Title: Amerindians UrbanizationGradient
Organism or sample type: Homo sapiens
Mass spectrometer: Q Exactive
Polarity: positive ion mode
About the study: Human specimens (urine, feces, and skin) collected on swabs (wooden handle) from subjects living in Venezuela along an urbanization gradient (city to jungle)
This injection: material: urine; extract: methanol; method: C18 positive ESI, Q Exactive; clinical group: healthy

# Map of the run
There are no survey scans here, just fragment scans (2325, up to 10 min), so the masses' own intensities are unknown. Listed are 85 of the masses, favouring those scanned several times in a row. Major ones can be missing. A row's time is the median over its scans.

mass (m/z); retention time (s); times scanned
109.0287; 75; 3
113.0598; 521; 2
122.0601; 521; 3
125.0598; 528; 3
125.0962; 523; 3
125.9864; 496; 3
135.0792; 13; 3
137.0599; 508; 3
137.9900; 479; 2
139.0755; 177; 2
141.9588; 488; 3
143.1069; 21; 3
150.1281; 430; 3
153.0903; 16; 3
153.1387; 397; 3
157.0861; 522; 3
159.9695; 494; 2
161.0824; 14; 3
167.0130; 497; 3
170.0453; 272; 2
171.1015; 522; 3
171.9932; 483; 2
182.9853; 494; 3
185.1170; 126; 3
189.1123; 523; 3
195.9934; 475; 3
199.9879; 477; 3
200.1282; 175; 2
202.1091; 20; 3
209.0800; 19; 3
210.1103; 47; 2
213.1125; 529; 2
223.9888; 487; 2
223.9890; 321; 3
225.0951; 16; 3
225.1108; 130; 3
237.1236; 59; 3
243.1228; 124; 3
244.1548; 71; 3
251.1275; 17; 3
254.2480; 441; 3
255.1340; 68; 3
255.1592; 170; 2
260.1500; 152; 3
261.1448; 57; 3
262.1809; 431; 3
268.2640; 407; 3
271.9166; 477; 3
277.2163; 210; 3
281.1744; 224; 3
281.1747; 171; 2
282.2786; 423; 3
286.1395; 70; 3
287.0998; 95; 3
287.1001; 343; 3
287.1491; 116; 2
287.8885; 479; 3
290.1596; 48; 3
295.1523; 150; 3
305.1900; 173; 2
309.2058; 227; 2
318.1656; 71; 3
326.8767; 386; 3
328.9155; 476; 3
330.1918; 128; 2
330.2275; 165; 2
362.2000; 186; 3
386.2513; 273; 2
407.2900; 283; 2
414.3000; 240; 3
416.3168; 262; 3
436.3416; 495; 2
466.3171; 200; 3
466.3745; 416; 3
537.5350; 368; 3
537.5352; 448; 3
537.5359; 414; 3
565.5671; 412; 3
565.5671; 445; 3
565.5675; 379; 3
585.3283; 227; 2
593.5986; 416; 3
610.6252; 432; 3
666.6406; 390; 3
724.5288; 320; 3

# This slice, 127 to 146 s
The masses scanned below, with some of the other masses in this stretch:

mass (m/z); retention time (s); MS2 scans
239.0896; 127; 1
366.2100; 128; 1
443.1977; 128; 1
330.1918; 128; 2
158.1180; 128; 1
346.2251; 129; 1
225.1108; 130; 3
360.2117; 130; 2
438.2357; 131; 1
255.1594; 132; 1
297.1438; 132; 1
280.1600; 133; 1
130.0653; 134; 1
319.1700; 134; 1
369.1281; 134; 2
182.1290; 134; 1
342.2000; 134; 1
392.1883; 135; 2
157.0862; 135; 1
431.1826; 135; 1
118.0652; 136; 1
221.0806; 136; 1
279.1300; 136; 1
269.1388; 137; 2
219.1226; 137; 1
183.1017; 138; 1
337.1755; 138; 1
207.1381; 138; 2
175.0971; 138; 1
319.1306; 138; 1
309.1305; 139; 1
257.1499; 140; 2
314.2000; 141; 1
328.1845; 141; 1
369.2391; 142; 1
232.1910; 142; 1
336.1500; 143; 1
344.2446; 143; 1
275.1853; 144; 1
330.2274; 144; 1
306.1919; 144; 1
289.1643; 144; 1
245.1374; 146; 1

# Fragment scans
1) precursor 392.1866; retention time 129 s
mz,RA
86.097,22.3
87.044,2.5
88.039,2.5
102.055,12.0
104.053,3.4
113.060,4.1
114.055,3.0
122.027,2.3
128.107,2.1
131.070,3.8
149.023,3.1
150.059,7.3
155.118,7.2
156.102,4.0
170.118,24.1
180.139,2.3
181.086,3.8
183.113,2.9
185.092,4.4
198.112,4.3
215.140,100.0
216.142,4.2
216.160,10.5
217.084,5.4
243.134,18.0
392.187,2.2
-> By mass alone: 102.055 C4H8NO2+, 86.097 C5H12N+. No formula scored well. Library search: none. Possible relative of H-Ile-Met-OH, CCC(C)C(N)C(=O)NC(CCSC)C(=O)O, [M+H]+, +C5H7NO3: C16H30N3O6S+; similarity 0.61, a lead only.

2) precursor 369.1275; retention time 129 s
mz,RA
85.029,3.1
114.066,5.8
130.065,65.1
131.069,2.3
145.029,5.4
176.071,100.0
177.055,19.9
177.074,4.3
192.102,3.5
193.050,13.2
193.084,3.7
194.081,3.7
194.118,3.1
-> C16H21N2O8+; most likely C16H17NO8 as [M+NH4]+. No structure assigned. Confidence 0.77.
Peaks: m/z 130.065 C9H8N+; m/z 145.029 C9H5O2+; m/z 176.071 C10H10NO2+; m/z 177.055 C10H9O3+; m/z 193.050 C10H9O4+
Candidates for C16H17NO8 [M+NH4]+, with the chance of each: Indolylacetylglucuronide, O=C(Cc1c[nH]c2ccccc12)OC1OC(C(=O)O)C(O)C(O)C1O (13%); O=C(O)Cc1cn(C2OC(C(=O)O)C(O)C(O)C2O)c2ccccc12 (in silico) (4%); other (83%)

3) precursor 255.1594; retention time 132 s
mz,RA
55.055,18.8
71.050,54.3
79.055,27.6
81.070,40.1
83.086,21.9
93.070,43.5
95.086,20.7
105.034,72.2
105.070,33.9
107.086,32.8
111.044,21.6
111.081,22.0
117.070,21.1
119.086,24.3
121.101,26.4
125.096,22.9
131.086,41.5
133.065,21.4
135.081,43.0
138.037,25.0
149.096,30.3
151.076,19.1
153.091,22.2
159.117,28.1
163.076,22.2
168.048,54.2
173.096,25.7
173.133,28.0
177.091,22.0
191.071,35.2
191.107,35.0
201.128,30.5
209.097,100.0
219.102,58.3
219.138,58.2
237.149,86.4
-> The ion is C14H23O4+. Confidence 0.99.
Peaks: m/z 55.055 C4H7+; m/z 71.050 C4H7O+; m/z 79.055 C6H7+; m/z 81.070 C6H9+; m/z 83.086 C6H11+; m/z 93.070 C7H9+; m/z 95.086 C7H11+; m/z 105.034 C7H5O+; m/z 105.070 C8H9+; m/z 107.086 C8H11+; m/z 111.044 C6H7O2+; m/z 111.081 C7H11O+; m/z 117.070 C9H9+; m/z 119.086 C9H11+; m/z 121.101 C9H13+; m/z 125.096 C8H13O+; m/z 131.086 C10H11+; m/z 133.065 C9H9O+; m/z 135.081 C9H11O+; m/z 149.096 C10H13O+; m/z 151.076 C9H11O2+; m/z 153.091 C9H13O2+; m/z 159.117 C12H15+; m/z 173.096 C12H13O+; m/z 173.133 C13H17+; m/z 177.091 C11H13O2+; m/z 191.107 C12H15O2+; m/z 201.128 C14H17O+; m/z 219.138 C14H19O2+; m/z 237.149 C14H21O3+

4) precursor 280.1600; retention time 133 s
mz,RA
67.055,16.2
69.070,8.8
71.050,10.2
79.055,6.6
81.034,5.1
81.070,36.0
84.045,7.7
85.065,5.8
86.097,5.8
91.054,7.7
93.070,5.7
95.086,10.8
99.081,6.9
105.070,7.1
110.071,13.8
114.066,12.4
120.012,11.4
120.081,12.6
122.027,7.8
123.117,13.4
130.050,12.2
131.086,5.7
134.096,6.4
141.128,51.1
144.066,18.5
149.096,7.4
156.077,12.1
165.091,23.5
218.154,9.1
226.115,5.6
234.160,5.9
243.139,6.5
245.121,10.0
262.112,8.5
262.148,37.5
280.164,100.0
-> By mass alone: 86.097 C5H12N+, 79.055 C6H7+, 71.050 C4H7O+, 69.070 C5H9+, 67.055 C5H7+. No formula scored well. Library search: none.

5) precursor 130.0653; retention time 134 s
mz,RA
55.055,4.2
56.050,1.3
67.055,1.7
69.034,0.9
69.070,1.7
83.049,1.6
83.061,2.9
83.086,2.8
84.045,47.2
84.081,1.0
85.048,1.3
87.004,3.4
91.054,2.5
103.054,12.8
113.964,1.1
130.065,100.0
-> The ion is C9H8N+. Another ion of the same compound would help confirm this.

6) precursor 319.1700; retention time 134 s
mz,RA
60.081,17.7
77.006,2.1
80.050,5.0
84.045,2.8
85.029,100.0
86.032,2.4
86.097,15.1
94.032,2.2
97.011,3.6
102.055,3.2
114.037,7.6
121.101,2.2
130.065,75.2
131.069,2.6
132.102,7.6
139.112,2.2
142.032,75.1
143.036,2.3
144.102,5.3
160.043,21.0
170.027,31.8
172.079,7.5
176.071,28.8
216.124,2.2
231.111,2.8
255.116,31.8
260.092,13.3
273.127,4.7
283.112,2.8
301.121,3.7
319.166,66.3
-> By mass alone: 130.065 C9H8N+, 86.097 C5H12N+, 85.029 C4H5O2+, 80.050 C5H6N+, 60.081 C3H10N+. No formula scored well. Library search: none.

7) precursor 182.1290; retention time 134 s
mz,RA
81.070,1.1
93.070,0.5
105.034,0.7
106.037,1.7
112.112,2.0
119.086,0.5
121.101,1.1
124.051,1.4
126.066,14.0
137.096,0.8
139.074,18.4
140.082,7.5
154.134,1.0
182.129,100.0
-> C9H16N3O+; most likely C9H15N3O as [M+H]+. No structure assigned. Confidence 0.86.
Peaks: m/z 81.070 C6H9+; m/z 112.112 C7H14N+; m/z 124.051 C5H6N3O+; m/z 126.066 C5H8N3O+; m/z 139.074 C6H9N3O+•; m/z 140.082 C6H10N3O+; m/z 154.134 C8H16N3+; m/z 182.129 C9H16N3O+ (precursor)

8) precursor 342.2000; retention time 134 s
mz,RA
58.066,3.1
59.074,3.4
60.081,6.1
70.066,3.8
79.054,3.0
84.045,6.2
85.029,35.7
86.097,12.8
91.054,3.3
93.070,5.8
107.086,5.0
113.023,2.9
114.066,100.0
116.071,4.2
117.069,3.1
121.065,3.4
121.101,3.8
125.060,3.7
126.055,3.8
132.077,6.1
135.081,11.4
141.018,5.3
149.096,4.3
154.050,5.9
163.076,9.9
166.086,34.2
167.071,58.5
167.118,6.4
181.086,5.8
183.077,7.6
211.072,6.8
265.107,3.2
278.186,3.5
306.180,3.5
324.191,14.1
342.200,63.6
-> Losses from the precursor: H2O to 324.191. By mass alone: 107.086 C8H11+, 93.070 C7H9+, 86.097 C5H12N+, 85.029 C4H5O2+, 84.045 C4H6NO+, 60.081 C3H10N+. Tentative formulas, best first: C14H29N3NaO5+ 0.12. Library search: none.

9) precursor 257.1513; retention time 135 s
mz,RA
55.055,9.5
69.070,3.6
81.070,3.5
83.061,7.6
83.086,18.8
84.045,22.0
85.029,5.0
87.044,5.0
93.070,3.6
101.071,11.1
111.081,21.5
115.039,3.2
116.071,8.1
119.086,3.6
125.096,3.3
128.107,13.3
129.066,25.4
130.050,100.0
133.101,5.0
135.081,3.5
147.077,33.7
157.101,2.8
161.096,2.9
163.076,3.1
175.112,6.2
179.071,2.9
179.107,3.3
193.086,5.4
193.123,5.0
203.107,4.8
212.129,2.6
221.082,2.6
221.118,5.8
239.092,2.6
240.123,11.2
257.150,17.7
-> C12H21N2O4+; most likely C12H20N2O4 as [M+H]+. No structure assigned. Confidence 0.72.
Peaks: m/z 55.055 C4H7+; m/z 83.061 C4H7N2+; m/z 83.086 C6H11+; m/z 84.045 C4H6NO+; m/z 85.029 C4H5O2+; m/z 87.044 C4H7O2+; m/z 101.071 C4H9N2O+; m/z 111.081 C7H11O+; m/z 116.071 C5H10NO2+; m/z 128.107 C7H14NO+; m/z 129.066 C5H9N2O2+; m/z 130.050 C5H8NO3+; m/z 133.101 C10H13+; m/z 147.077 C5H11N2O3+; m/z 193.086 C11H13O3+; m/z 240.123 C12H18NO4+; m/z 257.150 C12H21N2O4+ (precursor)
Candidates for C12H20N2O4 [M+H]+, with the chance of each: N(2)-[(2E)-3-methylhex-2-enoyl]-glutamine, CCCC(C)=CC(=O)NC(CCC(N)=O)C(=O)O (17%); 5-amino-2-(hept-2-enoylamino)-5-oxopentanoic acid, CCCCC=CC(=O)NC(CCC(N)=O)C(=O)O (in silico) (6%); other (77%)

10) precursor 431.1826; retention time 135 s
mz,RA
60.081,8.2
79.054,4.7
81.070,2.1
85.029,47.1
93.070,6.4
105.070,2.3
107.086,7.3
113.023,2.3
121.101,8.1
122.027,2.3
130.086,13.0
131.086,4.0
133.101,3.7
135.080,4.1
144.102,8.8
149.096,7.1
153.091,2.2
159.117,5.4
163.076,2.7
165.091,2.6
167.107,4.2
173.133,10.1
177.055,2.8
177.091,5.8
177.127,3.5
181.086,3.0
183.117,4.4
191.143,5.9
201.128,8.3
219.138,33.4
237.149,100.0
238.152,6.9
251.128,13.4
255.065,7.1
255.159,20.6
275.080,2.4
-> By mass alone: 173.133 C13H17+, 159.117 C12H15+, 121.101 C9H13+, 107.086 C8H11+, 93.070 C7H9+, 85.029 C4H5O2+, 60.081 C3H10N+. Tentative formulas, best first: C22H27N2O7+ 0.16. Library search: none.

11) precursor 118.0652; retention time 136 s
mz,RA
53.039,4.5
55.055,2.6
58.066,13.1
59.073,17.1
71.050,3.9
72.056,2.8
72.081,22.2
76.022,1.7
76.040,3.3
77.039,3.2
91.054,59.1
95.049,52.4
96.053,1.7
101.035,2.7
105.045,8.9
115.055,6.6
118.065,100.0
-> The ion is C8H8N+.

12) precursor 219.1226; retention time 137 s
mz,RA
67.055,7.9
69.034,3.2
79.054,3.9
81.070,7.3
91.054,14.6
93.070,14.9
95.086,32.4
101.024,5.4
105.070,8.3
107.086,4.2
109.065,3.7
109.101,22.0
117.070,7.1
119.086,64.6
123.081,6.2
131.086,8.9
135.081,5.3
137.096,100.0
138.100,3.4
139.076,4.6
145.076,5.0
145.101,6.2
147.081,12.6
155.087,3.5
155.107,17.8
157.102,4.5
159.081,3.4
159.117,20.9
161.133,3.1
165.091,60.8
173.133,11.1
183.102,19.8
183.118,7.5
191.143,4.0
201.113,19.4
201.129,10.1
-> [M+H]+ of C10H18O5; a weak lead is 4-hydroxydecanedioic acid, O=C(O)CCCCCC(O)CCC(=O)O or something close to it. Confidence 0.67.
Peaks: m/z 67.055 C5H7+; m/z 81.070 C6H9+; m/z 91.054 C7H7+; m/z 93.070 C7H9+; m/z 95.086 C7H11+; m/z 101.024 C4H5O3+; m/z 105.070 C8H9+; m/z 107.086 C8H11+; m/z 109.101 C8H13+; m/z 117.070 C9H9+; m/z 119.086 C9H11+; m/z 123.081 C8H11O+; m/z 135.081 C9H11O+; m/z 137.096 C9H13O+; m/z 139.076 C8H11O2+; m/z 147.081 C10H11O+; m/z 155.107 C9H15O2+; m/z 165.091 C10H13O2+; m/z 183.102 C10H15O3+; m/z 201.113 C10H17O4+

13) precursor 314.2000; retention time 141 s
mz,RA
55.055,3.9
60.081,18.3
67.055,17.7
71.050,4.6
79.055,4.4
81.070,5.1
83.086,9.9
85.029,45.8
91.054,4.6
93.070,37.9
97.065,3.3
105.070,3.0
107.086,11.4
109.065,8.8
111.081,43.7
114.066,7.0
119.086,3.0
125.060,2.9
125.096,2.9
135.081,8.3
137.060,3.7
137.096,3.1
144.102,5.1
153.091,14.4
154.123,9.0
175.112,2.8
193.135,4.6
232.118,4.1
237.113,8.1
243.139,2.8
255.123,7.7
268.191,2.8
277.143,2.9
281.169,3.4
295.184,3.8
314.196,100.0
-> By mass alone: 119.086 C9H11+, 107.086 C8H11+, 105.070 C8H9+, 93.070 C7H9+, 91.054 C7H7+, 85.029 C4H5O2+, 83.086 C6H11+, 81.070 C6H9+, 79.055 C6H7+, 71.050 C4H7O+, 67.055 C5H7+, 60.081 C3H10N+, 55.055 C4H7+. No formula scored well. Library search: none.

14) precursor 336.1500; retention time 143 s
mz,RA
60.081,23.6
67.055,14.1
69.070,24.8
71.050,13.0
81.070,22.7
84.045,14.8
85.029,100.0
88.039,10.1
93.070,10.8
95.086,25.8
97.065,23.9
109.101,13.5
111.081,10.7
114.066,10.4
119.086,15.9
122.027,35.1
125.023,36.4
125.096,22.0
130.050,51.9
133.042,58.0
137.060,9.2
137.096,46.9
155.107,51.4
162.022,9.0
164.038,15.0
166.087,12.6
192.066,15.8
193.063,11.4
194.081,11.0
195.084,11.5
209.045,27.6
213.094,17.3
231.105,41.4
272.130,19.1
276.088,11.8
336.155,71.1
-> By mass alone: 130.050 C5H8NO3+, 119.086 C9H11+, 109.101 C8H13+, 95.086 C7H11+, 93.070 C7H9+, 88.039 C3H6NO2+, 85.029 C4H5O2+, 84.045 C4H6NO+, 81.070 C6H9+, 71.050 C4H7O+, 69.070 C5H9+, 67.055 C5H7+, 60.081 C3H10N+. No formula scored well. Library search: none.

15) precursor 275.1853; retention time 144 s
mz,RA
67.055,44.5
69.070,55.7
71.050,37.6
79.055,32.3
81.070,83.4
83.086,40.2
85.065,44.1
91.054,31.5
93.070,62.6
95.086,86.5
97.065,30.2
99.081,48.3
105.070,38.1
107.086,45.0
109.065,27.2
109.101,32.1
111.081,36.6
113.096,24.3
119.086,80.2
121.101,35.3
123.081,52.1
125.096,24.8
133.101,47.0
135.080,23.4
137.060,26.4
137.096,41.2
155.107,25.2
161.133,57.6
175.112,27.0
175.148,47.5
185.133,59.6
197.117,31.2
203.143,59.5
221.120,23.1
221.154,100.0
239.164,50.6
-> C14H27O5+; most likely C14H26O5 as [M+H]+. No structure assigned. Confidence 0.85.
Peaks: m/z 67.055 C5H7+; m/z 69.070 C5H9+; m/z 71.050 C4H7O+; m/z 79.055 C6H7+; m/z 81.070 C6H9+; m/z 83.086 C6H11+; m/z 85.065 C5H9O+; m/z 91.054 C7H7+; m/z 93.070 C7H9+; m/z 95.086 C7H11+; m/z 97.065 C6H9O+; m/z 99.081 C6H11O+; m/z 105.070 C8H9+; m/z 107.086 C8H11+; m/z 109.065 C7H9O+; m/z 109.101 C8H13+; m/z 111.081 C7H11O+; m/z 113.096 C7H13O+; m/z 119.086 C9H11+; m/z 121.101 C9H13+; m/z 123.081 C8H11O+; m/z 125.096 C8H13O+; m/z 133.101 C10H13+; m/z 135.080 C9H11O+; m/z 137.060 C8H9O2+; m/z 137.096 C9H13O+; m/z 155.107 C9H15O2+; m/z 161.133 C12H17+; m/z 175.112 C12H15O+; m/z 175.148 C13H19+; m/z 185.133 C14H17+; m/z 197.117 C11H17O3+; m/z 203.143 C14H19O+; m/z 221.154 C14H21O2+; m/z 239.164 C14H23O3+

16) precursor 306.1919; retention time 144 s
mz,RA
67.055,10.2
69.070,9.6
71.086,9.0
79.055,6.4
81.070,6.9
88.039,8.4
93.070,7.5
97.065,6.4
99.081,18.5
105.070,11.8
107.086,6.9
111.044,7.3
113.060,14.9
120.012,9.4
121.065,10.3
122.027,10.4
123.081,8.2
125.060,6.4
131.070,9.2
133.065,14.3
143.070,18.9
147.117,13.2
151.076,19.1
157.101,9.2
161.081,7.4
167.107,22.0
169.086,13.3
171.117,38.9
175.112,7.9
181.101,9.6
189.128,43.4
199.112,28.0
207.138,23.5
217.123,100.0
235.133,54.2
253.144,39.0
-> Ion formula probably C14H28NO6+. Another ion of the same compound would help confirm this. Confidence 0.77.
Peaks: m/z 67.055 C5H7+; m/z 69.070 C5H9+; m/z 71.086 C5H11+; m/z 79.055 C6H7+; m/z 81.070 C6H9+; m/z 88.039 C3H6NO2+; m/z 93.070 C7H9+; m/z 97.065 C6H9O+; m/z 99.081 C6H11O+; m/z 105.070 C8H9+; m/z 107.086 C8H11+; m/z 111.044 C6H7O2+; m/z 113.060 C6H9O2+; m/z 121.065 C8H9O+; m/z 123.081 C8H11O+; m/z 125.060 C7H9O2+; m/z 131.070 C6H11O3+; m/z 133.065 C9H9O+; m/z 143.070 C7H11O3+; m/z 147.117 C11H15+; m/z 151.076 C9H11O2+; m/z 157.101 C12H13+; m/z 161.081 C7H13O4+; m/z 167.107 C10H15O2+; m/z 171.117 C13H15+; m/z 175.112 C12H15O+; m/z 189.128 C13H17O+; m/z 207.138 C13H19O2+; m/z 217.123 C14H17O2+; m/z 235.133 C14H19O3+; m/z 253.144 C14H21O4+

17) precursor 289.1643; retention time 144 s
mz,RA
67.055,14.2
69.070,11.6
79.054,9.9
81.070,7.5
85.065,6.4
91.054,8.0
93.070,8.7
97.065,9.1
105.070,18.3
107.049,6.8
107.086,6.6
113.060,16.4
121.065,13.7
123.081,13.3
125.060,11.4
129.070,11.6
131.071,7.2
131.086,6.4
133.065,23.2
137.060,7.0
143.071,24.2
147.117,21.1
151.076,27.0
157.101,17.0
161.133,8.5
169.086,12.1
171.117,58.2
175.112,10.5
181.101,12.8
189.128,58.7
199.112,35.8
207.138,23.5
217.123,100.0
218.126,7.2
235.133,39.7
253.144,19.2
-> Ion formula probably C14H25O6+. Confidence 0.66.
Peaks: m/z 67.055 C5H7+; m/z 69.070 C5H9+; m/z 79.054 C6H7+; m/z 81.070 C6H9+; m/z 85.065 C5H9O+; m/z 91.054 C7H7+; m/z 93.070 C7H9+; m/z 97.065 C6H9O+; m/z 105.070 C8H9+; m/z 107.049 C7H7O+; m/z 107.086 C8H11+; m/z 113.060 C6H9O2+; m/z 121.065 C8H9O+; m/z 123.081 C8H11O+; m/z 125.060 C7H9O2+; m/z 129.070 C10H9+; m/z 131.071 C6H11O3+; m/z 131.086 C10H11+; m/z 133.065 C9H9O+; m/z 137.060 C8H9O2+; m/z 143.071 C7H11O3+; m/z 147.117 C11H15+; m/z 151.076 C9H11O2+; m/z 157.101 C12H13+; m/z 161.133 C12H17+; m/z 169.086 C9H13O3+; m/z 171.117 C13H15+; m/z 175.112 C12H15O+; m/z 189.128 C13H17O+; m/z 199.112 C14H15O+; m/z 207.138 C13H19O2+; m/z 217.123 C14H17O2+; m/z 235.133 C14H19O3+; m/z 253.144 C14H21O4+

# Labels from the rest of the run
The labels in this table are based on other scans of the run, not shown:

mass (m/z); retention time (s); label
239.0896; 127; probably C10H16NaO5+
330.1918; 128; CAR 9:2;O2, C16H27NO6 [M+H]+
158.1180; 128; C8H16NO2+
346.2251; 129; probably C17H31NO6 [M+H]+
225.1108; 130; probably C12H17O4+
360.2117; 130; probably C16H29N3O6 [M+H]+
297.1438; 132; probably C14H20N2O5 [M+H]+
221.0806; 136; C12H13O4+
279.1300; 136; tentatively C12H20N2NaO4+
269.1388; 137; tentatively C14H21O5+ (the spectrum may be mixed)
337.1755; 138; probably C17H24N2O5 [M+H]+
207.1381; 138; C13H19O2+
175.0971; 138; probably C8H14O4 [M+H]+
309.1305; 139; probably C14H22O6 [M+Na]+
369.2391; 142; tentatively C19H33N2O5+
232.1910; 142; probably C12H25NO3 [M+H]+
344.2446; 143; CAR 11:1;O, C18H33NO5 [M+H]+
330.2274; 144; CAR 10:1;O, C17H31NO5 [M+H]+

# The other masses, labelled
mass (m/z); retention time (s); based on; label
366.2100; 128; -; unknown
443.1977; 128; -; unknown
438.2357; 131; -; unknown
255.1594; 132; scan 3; C14H23O4+
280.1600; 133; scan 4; unknown
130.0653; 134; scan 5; probably C9H8N+
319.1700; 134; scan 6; unknown
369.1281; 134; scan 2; probably C16H17NO8 [M+NH4]+
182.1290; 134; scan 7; probably C9H15N3O [M+H]+
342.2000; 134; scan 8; unknown
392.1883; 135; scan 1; unknown
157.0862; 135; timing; probably [M+H-H2O]+ of the molecule that gives 175.0971 (C8H14O4)
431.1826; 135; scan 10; unknown
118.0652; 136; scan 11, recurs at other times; probably C8H8N+ (perhaps background, or a peak's tail)
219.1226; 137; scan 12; tentatively 4-hydroxydecanedioic acid or an isomer, C10H18O5 [M+H]+
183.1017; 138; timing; probably [M+H-2H2O]+ of the molecule that gives 219.1226 (tentatively 4-hydroxydecanedioic acid or an isomer)
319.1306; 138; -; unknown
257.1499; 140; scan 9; probably C12H20N2O4 [M+H]+
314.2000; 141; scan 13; unknown
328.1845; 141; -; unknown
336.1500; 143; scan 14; unknown
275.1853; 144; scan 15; probably C14H26O5 [M+H]+
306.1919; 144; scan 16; tentatively C14H28NO6+
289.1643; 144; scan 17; tentatively C14H25O6+
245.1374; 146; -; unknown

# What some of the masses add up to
- At 137 s, 2 masses probably come from one molecule, tentatively 4-hydroxydecanedioic acid or an isomer (C10H18O5): 219.1226 [M+H]+ and 183.1017 [M+H-2H2O]+.
- At 138 s, 2 masses probably come from one molecule, C8H14O4: 175.0971 [M+H]+ and 157.0862 [M+H-H2O]+.